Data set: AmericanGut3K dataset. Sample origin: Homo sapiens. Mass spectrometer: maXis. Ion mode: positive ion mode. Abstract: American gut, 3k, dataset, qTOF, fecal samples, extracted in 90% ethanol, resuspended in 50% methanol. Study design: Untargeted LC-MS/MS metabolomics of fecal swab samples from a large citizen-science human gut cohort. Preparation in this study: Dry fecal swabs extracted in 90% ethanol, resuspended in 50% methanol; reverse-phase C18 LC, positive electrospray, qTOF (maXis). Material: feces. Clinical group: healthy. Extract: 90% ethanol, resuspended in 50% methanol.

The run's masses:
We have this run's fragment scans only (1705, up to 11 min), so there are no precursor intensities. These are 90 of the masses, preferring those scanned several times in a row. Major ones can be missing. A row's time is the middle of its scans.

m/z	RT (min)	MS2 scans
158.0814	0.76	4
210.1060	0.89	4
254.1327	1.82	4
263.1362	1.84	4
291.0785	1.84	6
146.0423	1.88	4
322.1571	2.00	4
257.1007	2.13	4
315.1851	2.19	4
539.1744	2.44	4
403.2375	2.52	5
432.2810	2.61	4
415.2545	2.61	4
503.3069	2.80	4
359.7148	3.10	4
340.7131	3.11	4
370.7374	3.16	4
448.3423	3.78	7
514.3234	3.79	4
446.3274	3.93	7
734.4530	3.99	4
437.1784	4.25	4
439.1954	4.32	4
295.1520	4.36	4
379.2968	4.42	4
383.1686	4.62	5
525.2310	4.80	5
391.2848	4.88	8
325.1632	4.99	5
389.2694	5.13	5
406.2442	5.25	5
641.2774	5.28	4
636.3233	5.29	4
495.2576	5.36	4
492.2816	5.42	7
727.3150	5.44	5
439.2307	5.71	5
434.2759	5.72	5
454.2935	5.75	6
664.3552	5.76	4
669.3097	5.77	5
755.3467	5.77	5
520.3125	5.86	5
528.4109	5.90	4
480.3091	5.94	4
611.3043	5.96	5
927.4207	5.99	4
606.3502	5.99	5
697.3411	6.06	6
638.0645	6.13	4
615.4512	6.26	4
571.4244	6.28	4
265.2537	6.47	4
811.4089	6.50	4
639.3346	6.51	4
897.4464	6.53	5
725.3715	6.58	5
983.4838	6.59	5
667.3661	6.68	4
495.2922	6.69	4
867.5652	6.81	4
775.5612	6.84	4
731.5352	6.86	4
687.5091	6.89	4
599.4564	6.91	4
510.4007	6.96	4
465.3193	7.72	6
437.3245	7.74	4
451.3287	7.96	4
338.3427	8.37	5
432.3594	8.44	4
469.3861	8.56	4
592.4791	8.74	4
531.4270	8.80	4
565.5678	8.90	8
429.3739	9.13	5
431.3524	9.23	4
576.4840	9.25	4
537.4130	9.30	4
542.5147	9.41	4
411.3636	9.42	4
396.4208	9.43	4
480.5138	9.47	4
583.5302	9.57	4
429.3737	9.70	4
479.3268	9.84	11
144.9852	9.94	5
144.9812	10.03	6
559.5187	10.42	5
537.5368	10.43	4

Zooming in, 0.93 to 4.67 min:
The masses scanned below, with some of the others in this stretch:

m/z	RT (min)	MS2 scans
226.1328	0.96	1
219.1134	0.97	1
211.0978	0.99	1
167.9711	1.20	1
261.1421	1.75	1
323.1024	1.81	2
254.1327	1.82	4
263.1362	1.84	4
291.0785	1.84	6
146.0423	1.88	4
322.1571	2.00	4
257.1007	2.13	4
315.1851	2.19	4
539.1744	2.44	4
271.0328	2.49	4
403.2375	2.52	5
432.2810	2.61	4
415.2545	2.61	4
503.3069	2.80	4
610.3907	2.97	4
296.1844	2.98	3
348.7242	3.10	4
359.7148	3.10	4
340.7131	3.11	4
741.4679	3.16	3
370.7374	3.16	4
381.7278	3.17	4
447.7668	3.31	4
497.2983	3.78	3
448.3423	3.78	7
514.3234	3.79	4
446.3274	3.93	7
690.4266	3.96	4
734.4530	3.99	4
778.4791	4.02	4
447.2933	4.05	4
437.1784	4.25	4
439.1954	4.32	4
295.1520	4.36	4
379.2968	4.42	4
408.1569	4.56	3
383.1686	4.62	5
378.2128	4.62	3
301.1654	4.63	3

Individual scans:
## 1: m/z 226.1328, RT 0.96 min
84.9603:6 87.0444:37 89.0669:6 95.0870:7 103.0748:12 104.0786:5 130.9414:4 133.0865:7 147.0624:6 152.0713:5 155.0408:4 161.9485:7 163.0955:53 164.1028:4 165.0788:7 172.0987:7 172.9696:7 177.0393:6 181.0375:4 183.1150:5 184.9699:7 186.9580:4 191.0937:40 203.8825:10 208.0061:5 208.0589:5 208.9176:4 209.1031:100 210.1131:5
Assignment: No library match. No formula scored well. Low-mass fragments fit 152.0713 C8H10NO2+.

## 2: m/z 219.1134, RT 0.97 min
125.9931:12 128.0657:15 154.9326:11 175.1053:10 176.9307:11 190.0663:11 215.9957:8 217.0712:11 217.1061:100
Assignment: Ion formula probably C12H15N2O2+. This scan alone may not settle the call.

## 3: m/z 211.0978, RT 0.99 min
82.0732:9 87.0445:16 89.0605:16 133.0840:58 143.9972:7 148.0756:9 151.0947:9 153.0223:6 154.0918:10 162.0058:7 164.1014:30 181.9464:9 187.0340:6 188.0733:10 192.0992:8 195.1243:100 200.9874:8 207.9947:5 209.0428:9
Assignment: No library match. No formula scored well. Low-mass fragments fit 89.0605 C4H9O2+, 87.0445 C4H7O2+. Commonly read as 89.0605 (polyethylene glycol unit), though other structures fit.

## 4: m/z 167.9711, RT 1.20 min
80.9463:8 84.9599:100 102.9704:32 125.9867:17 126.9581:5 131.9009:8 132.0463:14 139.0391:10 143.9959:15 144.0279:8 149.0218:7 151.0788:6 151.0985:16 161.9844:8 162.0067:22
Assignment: Reads as inorganic or metal-containing ion.

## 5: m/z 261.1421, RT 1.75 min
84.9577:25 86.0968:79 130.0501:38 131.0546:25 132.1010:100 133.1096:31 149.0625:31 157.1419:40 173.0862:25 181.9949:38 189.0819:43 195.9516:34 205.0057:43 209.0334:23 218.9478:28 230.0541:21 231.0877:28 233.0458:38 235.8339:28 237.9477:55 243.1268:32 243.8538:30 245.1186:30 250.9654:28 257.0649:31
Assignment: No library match. No formula scored well. Low-mass fragments fit 86.0968 C5H12N+. Commonly read as 86.0968 (leucine or isoleucine immonium), though other structures fit.

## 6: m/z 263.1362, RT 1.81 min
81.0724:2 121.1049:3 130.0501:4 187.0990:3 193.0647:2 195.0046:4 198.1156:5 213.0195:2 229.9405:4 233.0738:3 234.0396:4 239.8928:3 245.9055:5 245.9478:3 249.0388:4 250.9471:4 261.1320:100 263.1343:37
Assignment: Ion formula probably C12H20N2NaO3+. This ion alone may not settle the call.

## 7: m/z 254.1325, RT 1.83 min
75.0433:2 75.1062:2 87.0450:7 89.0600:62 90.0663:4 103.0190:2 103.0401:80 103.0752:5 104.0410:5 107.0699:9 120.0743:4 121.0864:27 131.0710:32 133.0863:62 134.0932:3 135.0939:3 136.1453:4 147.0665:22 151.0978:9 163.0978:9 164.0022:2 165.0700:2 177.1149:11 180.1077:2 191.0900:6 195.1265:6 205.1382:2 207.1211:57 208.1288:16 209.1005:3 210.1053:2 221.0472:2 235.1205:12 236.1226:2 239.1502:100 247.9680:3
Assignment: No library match. No formula scored well. Low-mass fragments fit 107.0699 C4H11O3+.

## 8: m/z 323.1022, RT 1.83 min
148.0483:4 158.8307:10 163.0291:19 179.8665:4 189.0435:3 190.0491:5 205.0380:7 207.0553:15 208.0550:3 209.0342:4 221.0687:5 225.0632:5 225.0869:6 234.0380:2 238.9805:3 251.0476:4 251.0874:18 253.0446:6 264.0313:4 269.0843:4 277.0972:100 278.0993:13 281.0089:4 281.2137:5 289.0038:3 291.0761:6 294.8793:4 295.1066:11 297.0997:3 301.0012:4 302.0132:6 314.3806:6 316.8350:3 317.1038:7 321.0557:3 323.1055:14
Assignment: Likely formula C18H14N2O4 ([M+H]+, ion C18H15N2O4+).
Assigned peaks: m/z 190.0491 C10H8NO3+; m/z 207.0553 C13H7N2O+; m/z 277.0972 C17H13N2O2+; m/z 291.0761 C17H11N2O3+; m/z 295.1066 C17H15N2O3+; m/z 323.1055 precursor

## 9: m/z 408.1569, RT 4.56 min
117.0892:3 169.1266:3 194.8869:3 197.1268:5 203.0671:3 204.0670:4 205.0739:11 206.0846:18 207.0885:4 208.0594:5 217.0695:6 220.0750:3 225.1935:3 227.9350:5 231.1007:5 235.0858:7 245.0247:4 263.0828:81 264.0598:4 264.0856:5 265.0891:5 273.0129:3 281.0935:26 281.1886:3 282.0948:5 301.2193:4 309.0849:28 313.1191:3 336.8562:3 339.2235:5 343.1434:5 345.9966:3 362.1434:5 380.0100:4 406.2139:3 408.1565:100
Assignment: Ion formula probably C22H22N3O5+. This scan alone may not settle the call.
Assigned peaks: m/z 205.0739 C11H11NO3+•; m/z 206.0846 C14H10N2+•; m/z 208.0594 C10H10NO4+; m/z 220.0750 C15H10NO+; m/z 231.1007 C14H15O3+; m/z 235.0858 C15H11N2O+; m/z 264.0598 C11H10N3O5+; m/z 281.0935 C19H11N3+•; m/z 309.0849 C17H13N2O4+; m/z 408.1565 precursor

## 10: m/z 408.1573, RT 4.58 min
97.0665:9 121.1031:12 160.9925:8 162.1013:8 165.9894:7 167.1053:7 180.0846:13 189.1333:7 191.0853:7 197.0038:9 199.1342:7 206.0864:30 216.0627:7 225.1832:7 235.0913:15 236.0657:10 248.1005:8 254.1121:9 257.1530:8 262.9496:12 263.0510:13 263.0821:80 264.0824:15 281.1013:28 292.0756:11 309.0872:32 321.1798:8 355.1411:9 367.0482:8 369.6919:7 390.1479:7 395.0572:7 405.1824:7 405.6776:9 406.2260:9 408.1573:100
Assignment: Ion formula probably C22H22N3O5+. This scan alone may not settle the call.
Assigned peaks: m/z 162.1013 C9H12N3+; m/z 191.0853 C15H11+; m/z 236.0657 C10H10N3O4+; m/z 254.1121 C11H16N3O4+; m/z 263.0821 C16H11N2O2+; m/z 281.1013 C12H15N3O5+•; m/z 309.0872 C17H13N2O4+; m/z 355.1411 C20H21NO5+•; m/z 408.1573 precursor

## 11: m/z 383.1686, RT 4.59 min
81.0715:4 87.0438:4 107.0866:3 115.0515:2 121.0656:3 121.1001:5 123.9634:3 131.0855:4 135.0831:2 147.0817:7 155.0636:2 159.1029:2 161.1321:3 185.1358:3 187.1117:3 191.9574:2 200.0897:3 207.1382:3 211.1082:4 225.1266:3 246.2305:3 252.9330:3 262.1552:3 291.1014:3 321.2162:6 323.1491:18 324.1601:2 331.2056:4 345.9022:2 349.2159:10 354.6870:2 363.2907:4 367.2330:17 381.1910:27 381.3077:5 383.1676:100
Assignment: Ion formula probably C17H28NaO8+. This scan alone may not settle the call.

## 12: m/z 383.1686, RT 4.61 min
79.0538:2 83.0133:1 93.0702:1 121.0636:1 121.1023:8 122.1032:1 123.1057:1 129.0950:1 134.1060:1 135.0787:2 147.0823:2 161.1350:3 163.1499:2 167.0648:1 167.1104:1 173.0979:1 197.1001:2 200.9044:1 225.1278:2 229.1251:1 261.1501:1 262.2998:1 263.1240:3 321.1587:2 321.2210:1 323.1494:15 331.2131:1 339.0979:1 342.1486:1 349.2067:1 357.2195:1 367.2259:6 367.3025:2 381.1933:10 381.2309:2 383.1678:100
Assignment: Ion formula probably C17H28NaO8+. This scan alone may not settle the call.

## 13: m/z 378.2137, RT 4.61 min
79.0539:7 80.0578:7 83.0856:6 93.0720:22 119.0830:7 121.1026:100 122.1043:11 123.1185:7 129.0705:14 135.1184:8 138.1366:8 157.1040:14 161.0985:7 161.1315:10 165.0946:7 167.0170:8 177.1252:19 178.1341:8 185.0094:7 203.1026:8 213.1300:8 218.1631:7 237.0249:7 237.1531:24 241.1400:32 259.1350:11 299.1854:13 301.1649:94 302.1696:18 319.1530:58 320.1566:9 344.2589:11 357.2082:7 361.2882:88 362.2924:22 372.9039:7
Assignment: The ion is C17H32NO8+. This scan alone may not settle the call.

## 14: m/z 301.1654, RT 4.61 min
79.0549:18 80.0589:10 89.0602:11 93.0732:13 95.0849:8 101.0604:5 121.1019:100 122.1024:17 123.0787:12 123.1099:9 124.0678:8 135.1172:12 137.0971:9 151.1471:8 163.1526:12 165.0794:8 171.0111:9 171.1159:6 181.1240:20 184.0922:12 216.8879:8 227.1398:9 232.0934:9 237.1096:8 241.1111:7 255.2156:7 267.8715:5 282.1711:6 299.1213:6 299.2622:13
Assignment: Ion formula probably C15H25O6+.
Assigned peaks: m/z 79.0549 C6H7+; m/z 89.0602 C4H9O2+; m/z 95.0849 C7H11+; m/z 101.0604 C5H9O2+; m/z 121.1019 C9H13+; m/z 135.1172 C10H15+; m/z 151.1471 C11H19+; m/z 171.1159 C13H15+
Candidates for C15H24O6 [M+H]+, with the chance of each: trimethyl 1,3,5-trimethylcyclohexane-1,3,5-tricarboxylate, COC(=O)C1(C)CC(C)(C(=O)OC)CC(C)(C(=O)OC)C1 (0.14); 1-(2-carboxyhexyl)cyclohexane-1,2-dicarboxylic acid, CCCCC(CC1(C(=O)O)CCCCC1C(=O)O)C(=O)O (0.04); trimethyl 1,1,3-trimethylhex-5-ene-1,3,5-tricarboxylate, C=C(CC(C)(CC(C)(C)C(=O)OC)C(=O)OC)C(=O)OC (0.03); none of these (0.79)

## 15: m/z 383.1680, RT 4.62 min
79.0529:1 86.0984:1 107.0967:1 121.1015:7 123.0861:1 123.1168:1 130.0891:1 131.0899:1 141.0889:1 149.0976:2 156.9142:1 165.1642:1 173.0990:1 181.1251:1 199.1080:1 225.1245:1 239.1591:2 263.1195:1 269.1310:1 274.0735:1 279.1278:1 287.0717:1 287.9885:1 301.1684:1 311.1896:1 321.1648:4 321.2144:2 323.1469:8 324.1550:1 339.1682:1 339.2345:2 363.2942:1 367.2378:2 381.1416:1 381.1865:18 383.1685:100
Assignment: Ion formula probably C17H28NaO8+. This scan alone may not settle the call.

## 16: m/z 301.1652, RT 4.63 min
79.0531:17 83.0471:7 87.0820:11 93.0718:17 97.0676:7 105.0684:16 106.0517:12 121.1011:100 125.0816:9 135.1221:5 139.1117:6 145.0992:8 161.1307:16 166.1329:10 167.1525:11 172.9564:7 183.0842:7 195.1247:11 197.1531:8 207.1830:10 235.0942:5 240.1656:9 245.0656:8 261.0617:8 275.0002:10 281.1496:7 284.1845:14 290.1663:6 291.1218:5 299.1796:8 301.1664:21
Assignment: The ion is C15H25O6+. This scan alone may not settle the call.

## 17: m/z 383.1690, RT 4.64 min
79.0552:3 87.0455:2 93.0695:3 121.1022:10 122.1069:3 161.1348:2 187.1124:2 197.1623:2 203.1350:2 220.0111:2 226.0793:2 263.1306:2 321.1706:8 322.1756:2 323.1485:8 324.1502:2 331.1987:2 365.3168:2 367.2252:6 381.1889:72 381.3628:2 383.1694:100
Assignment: Ion formula probably C17H28NaO8+. This scan alone may not settle the call.

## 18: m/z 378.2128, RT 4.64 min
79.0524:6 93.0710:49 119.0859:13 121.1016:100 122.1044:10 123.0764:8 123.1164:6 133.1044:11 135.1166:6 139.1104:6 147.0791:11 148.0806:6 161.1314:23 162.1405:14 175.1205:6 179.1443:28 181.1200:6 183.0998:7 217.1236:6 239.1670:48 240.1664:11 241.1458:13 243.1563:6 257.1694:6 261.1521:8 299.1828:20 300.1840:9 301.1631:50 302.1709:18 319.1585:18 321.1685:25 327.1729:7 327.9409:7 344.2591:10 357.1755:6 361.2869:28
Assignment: Ion formula probably C17H32NO8+. This scan alone may not settle the call.
Assigned peaks: m/z 119.0859 C9H11+; m/z 121.1016 C9H13+; m/z 123.1164 C9H15+; m/z 135.1166 C10H15+; m/z 139.1104 C9H15O+; m/z 147.0791 C10H11O+; m/z 161.1314 C12H17+; m/z 162.1405 C12H18+•; m/z 241.1458 C16H19NO+•; m/z 299.1828 C16H27O5+; m/z 301.1631 C15H25O6+

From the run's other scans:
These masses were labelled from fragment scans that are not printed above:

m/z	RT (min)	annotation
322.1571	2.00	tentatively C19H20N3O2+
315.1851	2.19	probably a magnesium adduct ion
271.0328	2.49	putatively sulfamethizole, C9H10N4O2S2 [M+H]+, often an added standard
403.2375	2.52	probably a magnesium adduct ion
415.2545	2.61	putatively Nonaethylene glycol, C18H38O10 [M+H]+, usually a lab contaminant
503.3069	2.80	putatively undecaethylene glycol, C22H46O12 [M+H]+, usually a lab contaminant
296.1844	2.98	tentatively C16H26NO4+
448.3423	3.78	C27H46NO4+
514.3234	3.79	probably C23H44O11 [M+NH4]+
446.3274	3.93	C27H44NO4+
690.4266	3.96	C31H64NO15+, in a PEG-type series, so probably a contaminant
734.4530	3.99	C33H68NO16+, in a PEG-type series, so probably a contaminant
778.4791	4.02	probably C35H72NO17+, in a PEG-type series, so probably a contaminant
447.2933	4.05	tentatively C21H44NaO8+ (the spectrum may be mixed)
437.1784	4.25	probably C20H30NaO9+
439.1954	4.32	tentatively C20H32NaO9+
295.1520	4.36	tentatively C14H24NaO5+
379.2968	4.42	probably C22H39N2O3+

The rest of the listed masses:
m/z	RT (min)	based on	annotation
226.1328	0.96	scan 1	unknown
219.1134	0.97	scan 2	tentatively C12H15N2O2+
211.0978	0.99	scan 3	unknown
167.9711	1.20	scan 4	probably an inorganic or metal-containing ion
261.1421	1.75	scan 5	unknown
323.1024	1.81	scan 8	probably C18H14N2O4 [M+H]+
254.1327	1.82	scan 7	unknown
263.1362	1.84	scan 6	tentatively C12H20N2NaO3+
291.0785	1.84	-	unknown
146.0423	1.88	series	likely a PEG-type polymer or detergent, in a series with steps of C2H4O
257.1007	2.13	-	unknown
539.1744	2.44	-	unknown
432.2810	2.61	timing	probably [M+NH4]+ of the molecule that gives 415.2545 (putatively Nonaethylene glycol), usually a lab contaminant
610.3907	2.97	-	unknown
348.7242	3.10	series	likely a PEG-type polymer or detergent, in a series with steps of C2H4O
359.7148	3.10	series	likely a PEG-type polymer or detergent, in a series with steps of C2H4O
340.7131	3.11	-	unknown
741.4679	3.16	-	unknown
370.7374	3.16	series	likely a PEG-type polymer or detergent, in a series with steps of C2H4O
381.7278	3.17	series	likely a PEG-type polymer or detergent, in a series with steps of C2H4O
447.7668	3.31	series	likely a PEG-type polymer or detergent, in a series with steps of C2H4O
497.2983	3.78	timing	probably [M+H]+ of the molecule that gives 514.3234 (C23H44O11)
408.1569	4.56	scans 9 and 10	tentatively C22H22N3O5+
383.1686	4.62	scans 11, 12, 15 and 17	tentatively C17H28NaO8+
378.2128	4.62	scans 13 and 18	probably C17H32NO8+
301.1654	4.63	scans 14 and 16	tentatively C15H25O6+

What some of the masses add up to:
- At 2.61 min, 2 masses probably come from one molecule, putatively Nonaethylene glycol (C18H38O10), usually a lab contaminant: 415.2545 [M+H]+ and 432.2810 [M+NH4]+.
- At 3.79 min, 2 masses probably come from one molecule, C23H44O11: 514.3234 [M+NH4]+ and 497.2983 [M+H]+.